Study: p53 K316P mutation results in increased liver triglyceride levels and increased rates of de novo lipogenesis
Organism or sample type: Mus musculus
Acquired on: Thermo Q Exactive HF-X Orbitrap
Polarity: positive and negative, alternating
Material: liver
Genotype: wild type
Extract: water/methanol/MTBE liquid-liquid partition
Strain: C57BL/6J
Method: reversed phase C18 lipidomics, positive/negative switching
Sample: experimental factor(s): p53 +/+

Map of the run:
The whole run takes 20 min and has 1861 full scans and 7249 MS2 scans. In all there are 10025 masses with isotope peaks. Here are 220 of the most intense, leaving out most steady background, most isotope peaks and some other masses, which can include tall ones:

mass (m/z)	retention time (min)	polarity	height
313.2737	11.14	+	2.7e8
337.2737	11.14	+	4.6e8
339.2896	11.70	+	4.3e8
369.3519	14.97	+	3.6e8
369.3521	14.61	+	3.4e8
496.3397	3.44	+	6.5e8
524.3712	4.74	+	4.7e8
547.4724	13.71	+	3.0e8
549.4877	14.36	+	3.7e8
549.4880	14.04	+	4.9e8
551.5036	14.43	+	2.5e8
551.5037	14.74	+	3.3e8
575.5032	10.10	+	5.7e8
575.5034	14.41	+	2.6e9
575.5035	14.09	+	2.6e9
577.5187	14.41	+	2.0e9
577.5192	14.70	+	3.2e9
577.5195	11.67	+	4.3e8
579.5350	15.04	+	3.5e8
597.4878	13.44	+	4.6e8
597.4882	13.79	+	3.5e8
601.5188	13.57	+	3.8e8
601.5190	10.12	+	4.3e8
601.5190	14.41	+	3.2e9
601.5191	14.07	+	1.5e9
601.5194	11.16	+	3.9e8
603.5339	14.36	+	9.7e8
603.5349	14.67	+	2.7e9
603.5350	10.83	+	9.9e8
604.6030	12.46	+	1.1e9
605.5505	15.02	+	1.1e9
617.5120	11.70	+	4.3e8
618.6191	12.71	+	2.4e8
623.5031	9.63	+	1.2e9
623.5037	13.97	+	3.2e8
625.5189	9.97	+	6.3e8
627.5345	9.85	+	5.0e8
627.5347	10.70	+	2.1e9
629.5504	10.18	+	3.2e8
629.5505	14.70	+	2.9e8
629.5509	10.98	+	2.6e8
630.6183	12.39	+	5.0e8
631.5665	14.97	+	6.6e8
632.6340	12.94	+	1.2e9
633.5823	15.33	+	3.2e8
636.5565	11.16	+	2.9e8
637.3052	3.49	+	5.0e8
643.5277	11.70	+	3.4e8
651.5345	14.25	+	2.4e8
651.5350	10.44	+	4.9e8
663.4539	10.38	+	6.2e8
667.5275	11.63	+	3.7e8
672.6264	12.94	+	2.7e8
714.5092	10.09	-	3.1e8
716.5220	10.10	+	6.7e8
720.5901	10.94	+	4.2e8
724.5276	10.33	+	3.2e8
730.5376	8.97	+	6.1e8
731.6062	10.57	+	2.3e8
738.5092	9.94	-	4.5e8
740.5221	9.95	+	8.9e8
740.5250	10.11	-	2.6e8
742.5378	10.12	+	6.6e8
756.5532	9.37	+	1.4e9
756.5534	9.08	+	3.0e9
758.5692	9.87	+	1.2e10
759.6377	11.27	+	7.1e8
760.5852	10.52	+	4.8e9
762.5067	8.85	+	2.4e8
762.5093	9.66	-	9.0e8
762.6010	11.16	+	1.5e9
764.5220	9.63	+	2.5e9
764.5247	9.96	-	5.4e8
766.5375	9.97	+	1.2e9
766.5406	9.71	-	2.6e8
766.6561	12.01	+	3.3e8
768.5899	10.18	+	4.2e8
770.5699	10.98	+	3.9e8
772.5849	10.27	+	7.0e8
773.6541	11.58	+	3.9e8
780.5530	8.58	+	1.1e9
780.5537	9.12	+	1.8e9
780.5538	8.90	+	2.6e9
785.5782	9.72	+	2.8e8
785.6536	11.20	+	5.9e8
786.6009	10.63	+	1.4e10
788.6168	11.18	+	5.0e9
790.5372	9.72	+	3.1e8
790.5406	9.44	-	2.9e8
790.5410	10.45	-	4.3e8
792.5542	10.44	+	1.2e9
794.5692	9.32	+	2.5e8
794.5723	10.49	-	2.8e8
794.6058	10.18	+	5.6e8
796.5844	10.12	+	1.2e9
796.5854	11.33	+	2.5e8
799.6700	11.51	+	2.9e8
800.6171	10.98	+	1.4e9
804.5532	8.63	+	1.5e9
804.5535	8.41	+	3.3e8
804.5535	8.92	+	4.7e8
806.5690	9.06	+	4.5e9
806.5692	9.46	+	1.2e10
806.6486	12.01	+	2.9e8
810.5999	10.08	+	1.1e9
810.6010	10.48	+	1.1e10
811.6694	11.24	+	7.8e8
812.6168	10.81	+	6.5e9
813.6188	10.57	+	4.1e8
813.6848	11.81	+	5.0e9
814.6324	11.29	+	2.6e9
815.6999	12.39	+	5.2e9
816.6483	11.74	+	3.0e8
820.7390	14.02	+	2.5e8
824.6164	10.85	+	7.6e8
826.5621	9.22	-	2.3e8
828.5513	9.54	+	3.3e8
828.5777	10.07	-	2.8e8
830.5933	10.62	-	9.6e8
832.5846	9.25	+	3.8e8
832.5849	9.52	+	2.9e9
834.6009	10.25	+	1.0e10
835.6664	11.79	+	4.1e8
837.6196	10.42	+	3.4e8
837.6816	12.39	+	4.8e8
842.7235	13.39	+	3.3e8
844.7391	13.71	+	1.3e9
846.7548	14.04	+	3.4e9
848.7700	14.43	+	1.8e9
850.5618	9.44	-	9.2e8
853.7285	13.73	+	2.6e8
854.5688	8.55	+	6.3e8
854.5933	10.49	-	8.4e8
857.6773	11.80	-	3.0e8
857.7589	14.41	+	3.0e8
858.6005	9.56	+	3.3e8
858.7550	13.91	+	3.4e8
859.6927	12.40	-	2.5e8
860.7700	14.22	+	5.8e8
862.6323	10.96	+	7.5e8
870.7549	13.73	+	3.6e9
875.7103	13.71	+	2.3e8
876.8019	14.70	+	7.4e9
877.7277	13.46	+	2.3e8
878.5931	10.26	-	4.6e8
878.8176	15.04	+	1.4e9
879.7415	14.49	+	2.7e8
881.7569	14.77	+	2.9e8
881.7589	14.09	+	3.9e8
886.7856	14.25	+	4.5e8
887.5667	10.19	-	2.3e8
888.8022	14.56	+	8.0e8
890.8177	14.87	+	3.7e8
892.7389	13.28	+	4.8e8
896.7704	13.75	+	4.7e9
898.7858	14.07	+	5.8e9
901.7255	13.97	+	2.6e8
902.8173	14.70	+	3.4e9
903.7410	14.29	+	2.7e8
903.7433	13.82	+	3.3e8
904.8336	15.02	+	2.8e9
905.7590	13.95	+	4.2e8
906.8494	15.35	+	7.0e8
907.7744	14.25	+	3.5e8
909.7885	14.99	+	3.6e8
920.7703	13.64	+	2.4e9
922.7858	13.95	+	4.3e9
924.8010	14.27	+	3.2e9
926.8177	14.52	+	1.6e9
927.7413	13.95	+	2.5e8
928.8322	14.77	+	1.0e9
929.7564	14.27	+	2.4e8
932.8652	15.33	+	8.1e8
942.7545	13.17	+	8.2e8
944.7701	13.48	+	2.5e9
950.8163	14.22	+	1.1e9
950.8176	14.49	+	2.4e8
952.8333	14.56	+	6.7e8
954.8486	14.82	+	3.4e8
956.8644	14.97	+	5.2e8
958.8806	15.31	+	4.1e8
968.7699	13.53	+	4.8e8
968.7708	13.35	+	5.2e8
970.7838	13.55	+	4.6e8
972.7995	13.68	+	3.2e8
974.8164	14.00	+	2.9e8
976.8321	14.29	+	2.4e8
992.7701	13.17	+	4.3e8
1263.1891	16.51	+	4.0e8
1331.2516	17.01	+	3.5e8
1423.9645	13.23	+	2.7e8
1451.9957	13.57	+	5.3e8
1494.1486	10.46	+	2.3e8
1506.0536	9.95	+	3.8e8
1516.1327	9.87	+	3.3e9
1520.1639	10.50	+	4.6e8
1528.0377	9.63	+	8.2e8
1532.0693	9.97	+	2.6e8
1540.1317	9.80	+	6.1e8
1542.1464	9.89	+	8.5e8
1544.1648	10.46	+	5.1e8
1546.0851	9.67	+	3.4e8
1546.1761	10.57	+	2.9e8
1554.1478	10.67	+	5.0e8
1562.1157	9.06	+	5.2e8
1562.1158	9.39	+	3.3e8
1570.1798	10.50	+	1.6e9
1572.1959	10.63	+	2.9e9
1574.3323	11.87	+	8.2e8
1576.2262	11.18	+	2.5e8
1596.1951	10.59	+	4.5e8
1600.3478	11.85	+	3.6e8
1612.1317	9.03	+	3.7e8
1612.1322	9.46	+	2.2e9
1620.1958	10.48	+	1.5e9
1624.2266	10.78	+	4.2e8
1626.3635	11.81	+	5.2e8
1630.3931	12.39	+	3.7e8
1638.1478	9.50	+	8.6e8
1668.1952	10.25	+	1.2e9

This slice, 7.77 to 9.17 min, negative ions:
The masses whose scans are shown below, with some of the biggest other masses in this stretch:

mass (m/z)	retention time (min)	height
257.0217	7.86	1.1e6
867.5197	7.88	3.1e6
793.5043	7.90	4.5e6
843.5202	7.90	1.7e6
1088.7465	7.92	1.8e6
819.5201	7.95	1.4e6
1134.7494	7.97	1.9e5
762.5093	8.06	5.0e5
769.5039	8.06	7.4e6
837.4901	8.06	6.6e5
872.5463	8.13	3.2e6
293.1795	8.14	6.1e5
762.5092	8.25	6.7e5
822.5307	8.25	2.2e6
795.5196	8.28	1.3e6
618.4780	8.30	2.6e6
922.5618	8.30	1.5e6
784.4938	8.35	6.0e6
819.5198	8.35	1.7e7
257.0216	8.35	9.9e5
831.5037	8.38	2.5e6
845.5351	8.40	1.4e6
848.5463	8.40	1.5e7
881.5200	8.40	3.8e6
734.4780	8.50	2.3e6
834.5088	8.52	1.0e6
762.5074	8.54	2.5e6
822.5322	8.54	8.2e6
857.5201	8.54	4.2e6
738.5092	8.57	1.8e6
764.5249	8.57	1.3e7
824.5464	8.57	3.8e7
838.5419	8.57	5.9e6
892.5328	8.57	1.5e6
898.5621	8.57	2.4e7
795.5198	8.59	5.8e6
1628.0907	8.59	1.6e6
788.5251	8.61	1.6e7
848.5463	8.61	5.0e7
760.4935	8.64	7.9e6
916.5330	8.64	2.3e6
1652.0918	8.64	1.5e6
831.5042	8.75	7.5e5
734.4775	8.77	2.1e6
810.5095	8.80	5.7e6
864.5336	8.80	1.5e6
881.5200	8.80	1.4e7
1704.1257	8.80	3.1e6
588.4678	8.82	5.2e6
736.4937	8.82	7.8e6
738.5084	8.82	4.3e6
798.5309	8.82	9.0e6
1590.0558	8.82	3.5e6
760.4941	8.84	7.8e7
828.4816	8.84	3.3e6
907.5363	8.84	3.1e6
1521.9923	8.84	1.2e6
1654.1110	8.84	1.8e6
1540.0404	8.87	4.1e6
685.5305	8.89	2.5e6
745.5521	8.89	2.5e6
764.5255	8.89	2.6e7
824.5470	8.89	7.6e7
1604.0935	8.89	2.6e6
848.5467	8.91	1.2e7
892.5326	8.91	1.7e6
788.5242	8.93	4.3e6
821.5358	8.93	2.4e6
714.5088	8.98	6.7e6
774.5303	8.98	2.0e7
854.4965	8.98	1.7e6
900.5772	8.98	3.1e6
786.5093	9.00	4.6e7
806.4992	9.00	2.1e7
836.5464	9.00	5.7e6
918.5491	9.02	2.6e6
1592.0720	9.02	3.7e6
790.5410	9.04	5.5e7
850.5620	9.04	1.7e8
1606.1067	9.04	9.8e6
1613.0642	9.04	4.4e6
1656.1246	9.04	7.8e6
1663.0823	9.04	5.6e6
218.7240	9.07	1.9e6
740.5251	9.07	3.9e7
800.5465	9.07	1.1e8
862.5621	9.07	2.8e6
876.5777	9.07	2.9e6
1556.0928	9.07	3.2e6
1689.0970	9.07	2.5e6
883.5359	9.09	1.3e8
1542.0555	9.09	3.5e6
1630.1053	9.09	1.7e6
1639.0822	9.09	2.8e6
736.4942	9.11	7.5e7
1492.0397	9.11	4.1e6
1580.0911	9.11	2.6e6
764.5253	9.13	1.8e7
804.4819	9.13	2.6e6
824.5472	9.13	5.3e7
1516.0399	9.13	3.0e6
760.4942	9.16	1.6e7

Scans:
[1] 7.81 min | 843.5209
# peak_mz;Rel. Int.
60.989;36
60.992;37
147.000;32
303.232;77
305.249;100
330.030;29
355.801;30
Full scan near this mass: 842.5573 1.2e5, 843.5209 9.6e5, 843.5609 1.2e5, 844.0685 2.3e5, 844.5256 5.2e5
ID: The ion is C48H76O10P-. This scan alone may not settle the call.

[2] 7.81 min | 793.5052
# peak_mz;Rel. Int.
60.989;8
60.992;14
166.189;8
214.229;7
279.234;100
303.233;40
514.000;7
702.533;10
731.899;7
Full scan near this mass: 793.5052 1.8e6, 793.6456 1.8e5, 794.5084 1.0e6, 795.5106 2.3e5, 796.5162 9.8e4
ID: Likely formula C44H75O10P ([M-H]-, ion C44H74O10P-). Class: Glycerophospholipids. This scan alone may not settle the call.
Fragment ions:
  303.233 C20H31O2-
  279.234 C18H31O2-

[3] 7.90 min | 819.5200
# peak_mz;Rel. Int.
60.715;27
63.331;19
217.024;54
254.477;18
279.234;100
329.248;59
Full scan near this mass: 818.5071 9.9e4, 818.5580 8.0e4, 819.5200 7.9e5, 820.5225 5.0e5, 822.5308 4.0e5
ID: Tentative composition C46H76O10P-.
Fragment ions:
  329.248 C22H33O2-
  279.234 C18H31O2-

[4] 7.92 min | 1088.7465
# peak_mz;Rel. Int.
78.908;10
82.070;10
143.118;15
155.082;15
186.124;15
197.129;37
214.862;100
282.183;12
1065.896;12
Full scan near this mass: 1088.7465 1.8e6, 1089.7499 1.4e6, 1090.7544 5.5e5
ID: Tentative composition C55H98N11O11-. This scan alone may not settle the call. Some main peaks are unassigned, so the spectrum may be mixed.

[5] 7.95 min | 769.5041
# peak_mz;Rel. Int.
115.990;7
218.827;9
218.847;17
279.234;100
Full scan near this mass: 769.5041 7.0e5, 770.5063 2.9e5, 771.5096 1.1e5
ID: Likely formula C42H75O10P ([M-H]-, ion C42H74O10P-). Class: Glycerophospholipids.
Fragment ions:
  279.234 C18H31O2-

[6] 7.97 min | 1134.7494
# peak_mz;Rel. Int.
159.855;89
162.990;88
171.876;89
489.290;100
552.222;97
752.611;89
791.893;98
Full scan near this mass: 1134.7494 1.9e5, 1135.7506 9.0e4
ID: Tentative composition C56H100N11O13-. Another ion of the same compound would help confirm this. Some main peaks are unassigned, so the spectrum may be mixed.

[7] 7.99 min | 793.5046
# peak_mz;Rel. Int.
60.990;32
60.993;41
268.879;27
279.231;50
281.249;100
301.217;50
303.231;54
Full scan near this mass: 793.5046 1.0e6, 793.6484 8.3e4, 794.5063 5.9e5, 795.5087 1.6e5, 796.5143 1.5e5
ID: Likely formula C44H75O10P ([M-H]-, ion C44H74O10P-). This scan alone may not settle the call.
Fragment ions:
  301.217 C20H29O2-
  281.249 C18H33O2-
  60.993 CHO3-

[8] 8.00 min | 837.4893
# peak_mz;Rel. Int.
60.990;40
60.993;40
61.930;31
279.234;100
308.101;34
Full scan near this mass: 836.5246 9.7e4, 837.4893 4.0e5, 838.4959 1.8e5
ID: Appears at about the same time as scan 5, and together they fit one molecule, C42H75O10P, as [M-H]- there and [M-H+HCOONa]- here. That would make the ion C43H75NaO12P-.
Fragment ions:
  279.234 C18H31O2-
  60.993 CHO3-

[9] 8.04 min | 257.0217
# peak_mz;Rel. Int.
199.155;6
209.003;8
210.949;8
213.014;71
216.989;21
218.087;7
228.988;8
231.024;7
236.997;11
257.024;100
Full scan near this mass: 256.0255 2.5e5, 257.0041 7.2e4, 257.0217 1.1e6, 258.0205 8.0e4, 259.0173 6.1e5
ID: Probably not a sample metabolite as such: nickel adduct ion, NiC6H16N2O3Cl-. This scan alone may not settle the call.

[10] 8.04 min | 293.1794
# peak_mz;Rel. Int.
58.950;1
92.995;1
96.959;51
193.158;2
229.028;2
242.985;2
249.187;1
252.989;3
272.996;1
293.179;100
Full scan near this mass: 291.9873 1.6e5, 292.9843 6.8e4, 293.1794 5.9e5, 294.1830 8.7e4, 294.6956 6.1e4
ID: Likely formula C14H30O4S ([M-H]-, ion C14H29O4S-).

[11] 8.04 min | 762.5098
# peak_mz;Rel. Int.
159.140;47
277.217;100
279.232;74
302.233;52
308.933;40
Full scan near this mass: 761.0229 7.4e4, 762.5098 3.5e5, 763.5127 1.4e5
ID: Tentative composition C43H73NO8P-.

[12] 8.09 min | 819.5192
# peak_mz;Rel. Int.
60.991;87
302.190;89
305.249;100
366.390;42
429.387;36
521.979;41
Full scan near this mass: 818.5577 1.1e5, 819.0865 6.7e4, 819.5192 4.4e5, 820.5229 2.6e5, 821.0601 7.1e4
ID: Tentative composition C46H76O10P-. Class: Glycerophospholipids.
Fragment ions:
  305.249 C20H33O2-
  302.190 C19H26O3-•

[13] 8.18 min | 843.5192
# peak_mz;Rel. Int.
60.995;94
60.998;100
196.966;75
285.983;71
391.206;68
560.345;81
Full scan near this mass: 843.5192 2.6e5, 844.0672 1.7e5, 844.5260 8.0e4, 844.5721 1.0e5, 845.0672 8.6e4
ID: Tentative composition C48H76O10P-. This scan alone may not settle the call.
Fragment ions:
  560.345 C36H49O3P-•
  391.206 C22H32O4P-

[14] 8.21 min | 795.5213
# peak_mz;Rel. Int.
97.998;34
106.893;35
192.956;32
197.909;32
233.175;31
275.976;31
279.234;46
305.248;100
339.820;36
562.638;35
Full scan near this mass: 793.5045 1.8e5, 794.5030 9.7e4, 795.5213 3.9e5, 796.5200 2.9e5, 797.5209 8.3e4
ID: The ion is C44H76O10P-. This scan alone may not settle the call.

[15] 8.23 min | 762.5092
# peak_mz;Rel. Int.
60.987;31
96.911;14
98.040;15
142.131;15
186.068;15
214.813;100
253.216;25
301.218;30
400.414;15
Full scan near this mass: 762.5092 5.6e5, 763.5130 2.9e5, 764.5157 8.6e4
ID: Tentative composition C43H73NO8P-. Some main peaks are unassigned, so the spectrum may be mixed.

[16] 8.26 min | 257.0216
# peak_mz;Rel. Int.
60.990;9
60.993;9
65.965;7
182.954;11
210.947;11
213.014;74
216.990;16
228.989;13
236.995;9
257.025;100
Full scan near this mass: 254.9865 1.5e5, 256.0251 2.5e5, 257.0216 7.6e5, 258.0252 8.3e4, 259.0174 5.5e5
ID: Probably not a sample metabolite as such: nickel adduct ion, NiC6H16N2O3Cl-. This scan alone may not settle the call.

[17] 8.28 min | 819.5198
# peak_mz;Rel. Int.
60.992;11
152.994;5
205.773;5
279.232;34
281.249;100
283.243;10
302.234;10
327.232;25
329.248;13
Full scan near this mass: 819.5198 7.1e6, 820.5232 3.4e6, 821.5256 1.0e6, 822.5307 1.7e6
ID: Likely formula C46H77O10P ([M-H]-, ion C46H76O10P-).
Fragment ions:
  329.248 C22H33O2-
  327.232 C15H36O5P-
  283.243 C21H31-
  281.249 C18H33O2-

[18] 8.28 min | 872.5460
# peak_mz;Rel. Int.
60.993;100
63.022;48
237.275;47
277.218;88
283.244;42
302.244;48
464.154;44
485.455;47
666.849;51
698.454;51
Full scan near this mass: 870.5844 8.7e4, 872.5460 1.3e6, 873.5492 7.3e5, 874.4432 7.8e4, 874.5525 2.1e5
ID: A weak lead: PC 40:9, C48H78NO8P, [M+HCOO]-.

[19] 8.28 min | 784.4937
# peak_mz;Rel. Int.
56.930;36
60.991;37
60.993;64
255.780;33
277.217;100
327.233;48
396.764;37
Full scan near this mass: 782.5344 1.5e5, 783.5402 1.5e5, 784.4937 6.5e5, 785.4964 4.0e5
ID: A weak lead: PE 40:9, C45H72NO8P, [M-H]-.
Fragment ions:
  327.233 C22H31O2-
  277.217 C18H29O2-
  60.993 CHO3-

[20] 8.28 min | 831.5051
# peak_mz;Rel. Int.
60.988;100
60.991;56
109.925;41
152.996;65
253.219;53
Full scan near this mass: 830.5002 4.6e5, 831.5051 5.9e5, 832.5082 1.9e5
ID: Tentative composition C46H73NO10P-. What was isolated is the M+1 isotope of that ion.

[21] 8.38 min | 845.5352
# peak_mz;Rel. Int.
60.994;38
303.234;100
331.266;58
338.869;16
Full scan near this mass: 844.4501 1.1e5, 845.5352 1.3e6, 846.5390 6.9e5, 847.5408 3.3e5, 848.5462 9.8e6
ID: The ion is C48H78O10P-. Class: Glycerophospholipids.
Fragment ions:
  331.266 C22H35O2-
  303.234 C20H31O2-
  60.994 CHO3-

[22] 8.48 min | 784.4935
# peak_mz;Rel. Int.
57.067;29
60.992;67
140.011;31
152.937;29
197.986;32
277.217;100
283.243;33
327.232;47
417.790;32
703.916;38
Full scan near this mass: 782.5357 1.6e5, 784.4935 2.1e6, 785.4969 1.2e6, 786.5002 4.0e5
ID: phosphatidylethanolamine; PE 18:3_22:6; C45H72NO8P; [M-H]-.
Fragment ions:
  327.232 C15H36O5P-
  283.243 C21H31-
  277.217 C18H29O2-
  140.011 C6H4O4-•
  60.992 CHO3-

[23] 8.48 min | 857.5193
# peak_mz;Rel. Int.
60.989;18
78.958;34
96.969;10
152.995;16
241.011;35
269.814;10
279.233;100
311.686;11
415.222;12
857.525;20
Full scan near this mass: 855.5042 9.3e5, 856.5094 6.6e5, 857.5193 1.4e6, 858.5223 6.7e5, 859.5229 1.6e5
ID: phosphatidylinositol; PI 18:2_18:2; C45H79O13P; [M-H]-.
Fragment ions:
  857.525 precursor
  279.233 C18H31O2-

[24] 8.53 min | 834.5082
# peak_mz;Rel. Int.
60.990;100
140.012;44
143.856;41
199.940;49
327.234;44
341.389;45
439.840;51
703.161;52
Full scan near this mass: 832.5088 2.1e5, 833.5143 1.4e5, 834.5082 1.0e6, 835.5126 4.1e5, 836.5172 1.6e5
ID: Lipid: PE 22:6_22:6 (C49H74NO8P, [M-H]-). Chain lengths come from the fragments; sn-positions and double-bond positions are open.
Fragment ions:
  327.234 C22H31O2-
  140.012 C2H7NO4P-

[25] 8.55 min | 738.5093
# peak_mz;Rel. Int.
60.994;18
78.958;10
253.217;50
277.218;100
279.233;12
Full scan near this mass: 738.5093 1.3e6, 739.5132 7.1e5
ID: Likely formula C41H74NO8P ([M-H]-, ion C41H73NO8P-).
Fragment ions:
  279.233 C18H31O2-
  277.218 C18H29O2-
  60.994 CHO3-

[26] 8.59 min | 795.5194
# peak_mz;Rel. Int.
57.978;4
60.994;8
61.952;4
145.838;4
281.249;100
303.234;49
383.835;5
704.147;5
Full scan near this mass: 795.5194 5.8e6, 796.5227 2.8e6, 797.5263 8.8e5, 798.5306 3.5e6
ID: Tentative composition C44H76O10P-.
Fragment ions:
  303.234 C20H31O2-
  281.249 C18H33O2-
  60.994 CHO3-

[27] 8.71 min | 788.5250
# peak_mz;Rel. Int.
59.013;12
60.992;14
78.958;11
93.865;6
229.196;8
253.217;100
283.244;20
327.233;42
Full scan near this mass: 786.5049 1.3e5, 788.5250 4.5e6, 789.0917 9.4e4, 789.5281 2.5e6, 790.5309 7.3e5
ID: Likely formula C45H76NO8P ([M-H]-, ion C45H75NO8P-).
Fragment ions:
  327.233 C22H31O2-
  283.244 C21H31-
  253.217 C16H29O2-
  229.196 C17H25-
  60.992 CHO3-
Possible structures for C45H76NO8P [M-H]- (probability):
  CCC=CCC=CCC=CCC=CCC=CCC=CCCC(=O)OC(COC(=O)CCCCCCCC=CCCCCCC)COP(=O)(O)OCCN(C)C (25%)
  CCC=CCC=CCC=CCC=CCC=CCC=CCCC(=O)OCC(COP(=O)(O)OCCN(C)C)OC(=O)CCCCCCCC=CCCCCCC (20%)
  not listed (55%)

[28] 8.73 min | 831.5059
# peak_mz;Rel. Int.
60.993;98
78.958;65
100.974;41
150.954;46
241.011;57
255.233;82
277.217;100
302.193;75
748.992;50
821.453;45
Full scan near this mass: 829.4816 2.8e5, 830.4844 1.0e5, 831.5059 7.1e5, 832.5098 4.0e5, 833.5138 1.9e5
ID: Fragments are those of a phosphatidylinositol. Mass fits PI 16:0_18:3, C43H77O13P, as [M-H]-.
Fragment ions:
  277.217 C18H29O2-
  255.233 C16H31O2-
  60.993 CHO3-

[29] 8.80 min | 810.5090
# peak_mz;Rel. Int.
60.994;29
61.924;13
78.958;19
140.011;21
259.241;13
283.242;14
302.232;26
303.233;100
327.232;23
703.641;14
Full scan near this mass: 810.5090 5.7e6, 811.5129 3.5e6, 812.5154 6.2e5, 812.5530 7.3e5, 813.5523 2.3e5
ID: Lipid: PE 20:4_22:6 (C47H74NO8P, [M-H]-).
Fragment ions:
  327.232 C15H36O5P-
  303.233 C20H31O2-
  140.011 C6H4O4-•
  60.994 CHO3-

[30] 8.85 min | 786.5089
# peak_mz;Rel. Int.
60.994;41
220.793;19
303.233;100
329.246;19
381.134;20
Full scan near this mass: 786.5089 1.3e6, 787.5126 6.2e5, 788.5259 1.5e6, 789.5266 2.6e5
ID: Probably PE 40:8, C45H74NO8P, as [M-H]-.
Fragment ions:
  303.233 C20H31O2-
  60.994 CHO3-

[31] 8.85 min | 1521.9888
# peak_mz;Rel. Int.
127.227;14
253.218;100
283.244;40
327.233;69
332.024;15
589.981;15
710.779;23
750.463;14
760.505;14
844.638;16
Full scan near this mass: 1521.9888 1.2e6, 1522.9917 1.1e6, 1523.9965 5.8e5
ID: Probably PE 38:7, C43H72NO8P, as [2M-H]-. Another ion of the same compound would help confirm this.
Fragment ions:
  253.218 C16H29O2-

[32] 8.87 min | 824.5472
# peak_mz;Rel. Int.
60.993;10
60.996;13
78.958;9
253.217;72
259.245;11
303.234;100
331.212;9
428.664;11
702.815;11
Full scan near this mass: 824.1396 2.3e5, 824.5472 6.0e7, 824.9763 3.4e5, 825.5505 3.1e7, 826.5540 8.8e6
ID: Likely formula C44H78NO8P ([M+HCOO]-, ion C45H79NO10P-).
Fragment ions:
  331.212 C17H31O6-
  303.234 C20H31O2-
  259.245 C19H31-
  253.217 C16H29O2-
  60.993 CHO3-

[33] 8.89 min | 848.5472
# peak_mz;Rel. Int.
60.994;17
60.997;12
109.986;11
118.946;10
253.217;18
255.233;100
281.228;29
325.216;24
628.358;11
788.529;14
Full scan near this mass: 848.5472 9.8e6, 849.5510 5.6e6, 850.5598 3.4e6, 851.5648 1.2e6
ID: Probably PC 38:7, C46H78NO8P, as [M+HCOO]-. This scan alone may not settle the call.
Fragment ions:
  788.529 C45H75NO8P- loss of C2H4O2
  628.358 C36H53O7P-•
  325.216 C15H34O5P-
  281.228 C21H29-
  255.233 C16H31O2-
  60.994 CHO3-

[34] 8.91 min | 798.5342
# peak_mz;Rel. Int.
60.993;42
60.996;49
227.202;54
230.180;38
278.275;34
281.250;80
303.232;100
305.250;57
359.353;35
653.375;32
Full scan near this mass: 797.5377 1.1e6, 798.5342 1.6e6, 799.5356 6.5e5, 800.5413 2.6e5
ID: Tentative composition C44H78O10P-. What was isolated is the M+1 isotope of that ion.

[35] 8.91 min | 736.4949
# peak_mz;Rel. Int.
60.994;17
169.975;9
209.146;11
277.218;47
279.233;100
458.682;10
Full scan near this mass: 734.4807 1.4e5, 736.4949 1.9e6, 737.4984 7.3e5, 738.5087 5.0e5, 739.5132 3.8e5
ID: A weak lead: PE 36:5, C41H72NO8P, [M-H]-.
Fragment ions:
  279.233 C18H31O2-
  277.218 C18H29O2-
  60.994 CHO3-

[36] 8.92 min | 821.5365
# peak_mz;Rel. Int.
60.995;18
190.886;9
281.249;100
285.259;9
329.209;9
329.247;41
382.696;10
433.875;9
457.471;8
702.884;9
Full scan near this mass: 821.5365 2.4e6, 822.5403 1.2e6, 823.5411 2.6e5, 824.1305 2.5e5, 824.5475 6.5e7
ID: The ion is C46H78O10P-. This scan alone may not settle the call.
Fragment ions:
  285.259 C21H33-
  281.249 C18H33O2-

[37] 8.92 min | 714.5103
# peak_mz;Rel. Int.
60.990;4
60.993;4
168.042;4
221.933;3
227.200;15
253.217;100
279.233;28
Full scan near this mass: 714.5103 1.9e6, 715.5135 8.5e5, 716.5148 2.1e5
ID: Likely formula C39H74NO8P ([M-H]-, ion C39H73NO8P-).
Fragment ions:
  279.233 C18H31O2-
  253.217 C16H29O2-
Possible structures for C39H74NO8P [M-H]- (probability):
  CCCCCCC=CCCCCCCCC(=O)OCC(COP(=O)(O)OCCN(C)C)OC(=O)CCCCCCCC=CCCCCCC (22%)
  not listed (78%)

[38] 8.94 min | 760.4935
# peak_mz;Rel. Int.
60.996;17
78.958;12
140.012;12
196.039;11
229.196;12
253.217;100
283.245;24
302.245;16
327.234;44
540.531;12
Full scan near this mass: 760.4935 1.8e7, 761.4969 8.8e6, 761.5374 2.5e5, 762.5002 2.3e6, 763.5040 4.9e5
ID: Elutes with scan 31, and the two masses fit one molecule, C43H72NO8P, as [2M-H]- there and [M-H]- here. Lipid: PE 16:1_22:6 (C43H72NO8P, [M-H]-).
Fragment ions:
  540.531 C38H68O-•
  327.234 C22H31O2-
  253.217 C16H29O2-
  196.039 C5H11NO5P-
  140.012 C2H7NO4P-

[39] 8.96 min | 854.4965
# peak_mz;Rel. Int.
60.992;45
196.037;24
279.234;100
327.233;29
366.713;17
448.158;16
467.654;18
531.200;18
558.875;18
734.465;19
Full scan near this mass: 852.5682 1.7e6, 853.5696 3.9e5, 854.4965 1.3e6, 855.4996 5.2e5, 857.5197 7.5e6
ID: Comes out with scan 30, and the two masses fit one molecule, C45H74NO8P, as [M-H]- there and [M-H+HCOONa]- here. [M-H+HCOONa]- of PE 40:8, C45H74NO8P. Another ion of the same compound would help confirm this.
Fragment ions:
  531.200 C25H35NNaO8P-•
  279.234 C18H31O2-
  196.037 C3H12NNaO5P-

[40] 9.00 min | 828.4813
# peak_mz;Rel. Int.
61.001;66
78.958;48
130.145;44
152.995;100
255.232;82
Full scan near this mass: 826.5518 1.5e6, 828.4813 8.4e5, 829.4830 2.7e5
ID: The ion is C44H72NNaO10P-. Another ion of the same compound would help confirm this.

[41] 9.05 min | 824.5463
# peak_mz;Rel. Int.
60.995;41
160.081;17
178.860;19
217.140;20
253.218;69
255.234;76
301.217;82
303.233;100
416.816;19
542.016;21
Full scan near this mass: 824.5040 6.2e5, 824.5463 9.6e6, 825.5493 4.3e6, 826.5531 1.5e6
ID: Probably PC 36:5, C44H78NO8P, as [M+HCOO]-.
Fragment ions:
  303.233 C20H31O2-
  301.217 C20H29O2-
  255.234 C16H31O2-
  253.218 C16H29O2-

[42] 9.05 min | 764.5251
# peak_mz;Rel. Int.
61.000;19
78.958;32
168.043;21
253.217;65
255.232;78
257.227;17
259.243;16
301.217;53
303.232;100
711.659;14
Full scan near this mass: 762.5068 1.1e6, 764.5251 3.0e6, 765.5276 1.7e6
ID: The ion is C43H75NO8P-. This scan alone may not settle the call.

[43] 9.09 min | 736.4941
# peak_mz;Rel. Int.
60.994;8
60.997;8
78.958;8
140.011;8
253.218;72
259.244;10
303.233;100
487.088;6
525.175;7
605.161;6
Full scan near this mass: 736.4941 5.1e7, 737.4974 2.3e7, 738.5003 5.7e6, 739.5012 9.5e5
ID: [M-H]- of PE 16:1_20:4, C41H72NO8P (rule-based lipid annotation).
Fragment ions:
  303.233 C20H31O2-
  259.244 C19H31-
  253.218 C16H29O2-
  60.994 CHO3-

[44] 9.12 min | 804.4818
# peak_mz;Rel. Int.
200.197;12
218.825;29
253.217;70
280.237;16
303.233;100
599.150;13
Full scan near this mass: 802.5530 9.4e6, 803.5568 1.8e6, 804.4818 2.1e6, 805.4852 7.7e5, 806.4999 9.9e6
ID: Elutes with scan 43, and the two masses fit one molecule, C41H72NO8P, as [M-H]- there and [M-H+HCOONa]- here. Probably PE 36:5, C41H72NO8P, as [M-H+HCOONa]-. Another ion of the same compound would help confirm this.
Fragment ions:
  303.233 C18H32NaO2-
  253.217 C16H29O2-

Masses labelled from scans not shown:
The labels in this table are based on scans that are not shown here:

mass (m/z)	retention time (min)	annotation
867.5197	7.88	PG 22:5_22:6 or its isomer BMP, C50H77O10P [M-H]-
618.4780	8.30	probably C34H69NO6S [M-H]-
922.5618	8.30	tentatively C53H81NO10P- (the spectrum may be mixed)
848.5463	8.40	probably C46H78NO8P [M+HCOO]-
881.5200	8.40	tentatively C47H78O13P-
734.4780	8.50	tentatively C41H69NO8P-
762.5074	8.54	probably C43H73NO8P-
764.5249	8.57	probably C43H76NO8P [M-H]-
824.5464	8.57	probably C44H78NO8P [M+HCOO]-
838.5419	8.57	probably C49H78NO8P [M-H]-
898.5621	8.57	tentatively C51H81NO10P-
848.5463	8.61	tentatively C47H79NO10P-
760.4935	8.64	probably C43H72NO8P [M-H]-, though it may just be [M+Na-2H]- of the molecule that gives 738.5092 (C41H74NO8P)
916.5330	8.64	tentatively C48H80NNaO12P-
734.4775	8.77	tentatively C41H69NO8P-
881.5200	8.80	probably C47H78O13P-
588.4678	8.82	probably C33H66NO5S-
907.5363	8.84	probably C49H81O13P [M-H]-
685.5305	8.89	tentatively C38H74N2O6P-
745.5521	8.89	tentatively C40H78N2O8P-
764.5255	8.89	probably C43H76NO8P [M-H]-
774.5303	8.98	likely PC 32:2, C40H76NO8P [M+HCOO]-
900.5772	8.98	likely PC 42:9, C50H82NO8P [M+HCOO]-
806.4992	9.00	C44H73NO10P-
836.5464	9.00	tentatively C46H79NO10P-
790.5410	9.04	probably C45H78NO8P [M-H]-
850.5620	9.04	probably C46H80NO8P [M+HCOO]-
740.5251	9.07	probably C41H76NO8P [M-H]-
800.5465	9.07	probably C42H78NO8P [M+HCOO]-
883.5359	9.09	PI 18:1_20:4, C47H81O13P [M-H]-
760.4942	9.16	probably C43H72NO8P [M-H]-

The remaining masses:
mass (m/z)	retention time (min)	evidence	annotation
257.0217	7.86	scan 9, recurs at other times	probably a nickel adduct ion (perhaps background, or a peak's tail)
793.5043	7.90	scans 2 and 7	probably C44H75O10P [M-H]-
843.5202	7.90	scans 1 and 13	probably C48H76O10P-
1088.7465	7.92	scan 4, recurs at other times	tentatively C55H98N11O11- (the spectrum may be mixed) (perhaps background, or a peak's tail)
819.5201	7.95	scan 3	tentatively C46H76O10P-
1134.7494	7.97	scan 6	tentatively C56H100N11O13- (the spectrum may be mixed)
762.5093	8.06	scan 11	tentatively C43H73NO8P-
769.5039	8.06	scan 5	probably C42H75O10P [M-H]-
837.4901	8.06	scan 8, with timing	probably [M-H+HCOONa]- of the molecule that gives 769.5039 (C42H75O10P)
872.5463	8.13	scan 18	tentatively PC 40:9, C48H78NO8P [M+HCOO]-
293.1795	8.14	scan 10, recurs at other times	probably C14H30O4S [M-H]- (perhaps background, or a peak's tail)
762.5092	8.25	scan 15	tentatively C43H73NO8P- (the spectrum may be mixed)
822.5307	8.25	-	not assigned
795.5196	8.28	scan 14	probably C44H76O10P-
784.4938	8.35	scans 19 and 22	PE 18:3_22:6, C45H72NO8P [M-H]-
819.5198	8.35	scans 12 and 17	probably C46H77O10P [M-H]-
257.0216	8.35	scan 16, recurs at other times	probably a nickel adduct ion (perhaps background, or a peak's tail)
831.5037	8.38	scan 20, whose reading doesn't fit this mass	not assigned
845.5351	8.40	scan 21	C48H78O10P-
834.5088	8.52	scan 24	PE 22:6_22:6, C49H74NO8P [M-H]-
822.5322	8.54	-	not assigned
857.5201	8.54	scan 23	PI 18:2_18:2, C45H79O13P [M-H]-
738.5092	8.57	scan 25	probably C41H74NO8P [M-H]-
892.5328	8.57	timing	probably [M+HCOO+HCOONa]- of the molecule that gives 824.5464 (C44H78NO8P)
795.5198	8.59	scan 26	tentatively C44H76O10P-
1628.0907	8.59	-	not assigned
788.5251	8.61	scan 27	probably C45H76NO8P [M-H]-
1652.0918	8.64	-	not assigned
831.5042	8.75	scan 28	PI 16:0_18:3, C43H77O13P [M-H]-
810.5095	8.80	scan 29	PE 20:4_22:6, C47H74NO8P [M-H]-
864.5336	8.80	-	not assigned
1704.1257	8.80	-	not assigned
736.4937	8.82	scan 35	tentatively PE 36:5, C41H72NO8P [M-H]-
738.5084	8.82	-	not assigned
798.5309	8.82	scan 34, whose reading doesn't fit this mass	not assigned
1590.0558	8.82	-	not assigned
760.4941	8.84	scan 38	PE 16:1_22:6, C43H72NO8P [M-H]-
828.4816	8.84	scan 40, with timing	probably [M-H+HCOONa]- of the molecule that gives 760.4941 (PE 16:1_22:6)
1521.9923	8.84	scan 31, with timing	probably [2M-H]- of the molecule that gives 760.4941 (PE 16:1_22:6)
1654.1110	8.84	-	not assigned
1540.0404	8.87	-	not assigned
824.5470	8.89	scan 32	probably C44H78NO8P [M+HCOO]-
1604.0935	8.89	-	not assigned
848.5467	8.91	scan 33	likely PC 38:7, C46H78NO8P [M+HCOO]-
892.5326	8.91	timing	probably [M+HCOO+HCOONa]- of the molecule that gives 824.5470 (C44H78NO8P)
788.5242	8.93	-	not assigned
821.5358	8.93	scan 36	probably C46H78O10P-
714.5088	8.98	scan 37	probably C39H74NO8P [M-H]-
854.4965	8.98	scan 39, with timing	probably [M-H+HCOONa]- of the molecule that gives 786.5093 (likely PE 40:8)
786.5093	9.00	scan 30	likely PE 40:8, C45H74NO8P [M-H]-
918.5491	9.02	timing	probably [M+HCOO+HCOONa]- of the molecule that gives 850.5620 (C46H80NO8P)
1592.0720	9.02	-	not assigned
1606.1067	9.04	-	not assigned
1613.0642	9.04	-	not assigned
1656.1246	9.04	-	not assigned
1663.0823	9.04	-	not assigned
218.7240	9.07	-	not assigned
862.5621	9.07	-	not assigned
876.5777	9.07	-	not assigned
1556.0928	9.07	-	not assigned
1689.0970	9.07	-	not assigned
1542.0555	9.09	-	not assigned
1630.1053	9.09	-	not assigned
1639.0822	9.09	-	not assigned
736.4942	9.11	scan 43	PE 16:1_20:4, C41H72NO8P [M-H]-
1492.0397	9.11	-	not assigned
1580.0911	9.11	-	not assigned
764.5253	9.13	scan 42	probably C43H75NO8P-
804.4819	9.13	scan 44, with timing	probably [M-H+HCOONa]- of the molecule that gives 736.4942 (PE 16:1_20:4)
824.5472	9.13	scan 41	likely PC 36:5, C44H78NO8P [M+HCOO]-
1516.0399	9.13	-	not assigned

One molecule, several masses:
- At 8.06 min, 2 masses probably come from one molecule, C42H75O10P: 769.5039 [M-H]- and 837.4901 [M-H+HCOONa]-.
- At 8.57 min, 2 masses probably come from one molecule, C44H78NO8P: 824.5464 [M+HCOO]- and 892.5328 [M+HCOO+HCOONa]-.
- At 8.84 min, 3 masses probably come from one molecule, PE 16:1_22:6 (C43H72NO8P): 760.4941 [M-H]-, 828.4816 [M-H+HCOONa]- and 1521.9923 [2M-H]-.
- At 8.89 min, 2 masses probably come from one molecule, C44H78NO8P: 824.5470 [M+HCOO]- and 892.5326 [M+HCOO+HCOONa]-.
- At 9.00 min, 2 masses probably come from one molecule, likely PE 40:8 (C45H74NO8P): 786.5093 [M-H]- and 854.4965 [M-H+HCOONa]-.
- At 9.04 min, 2 masses probably come from one molecule, C46H80NO8P: 850.5620 [M+HCOO]- and 918.5491 [M+HCOO+HCOONa]-.
- At 9.11 min, 2 masses probably come from one molecule, PE 16:1_20:4 (C41H72NO8P): 736.4942 [M-H]- and 804.4819 [M-H+HCOONa]-.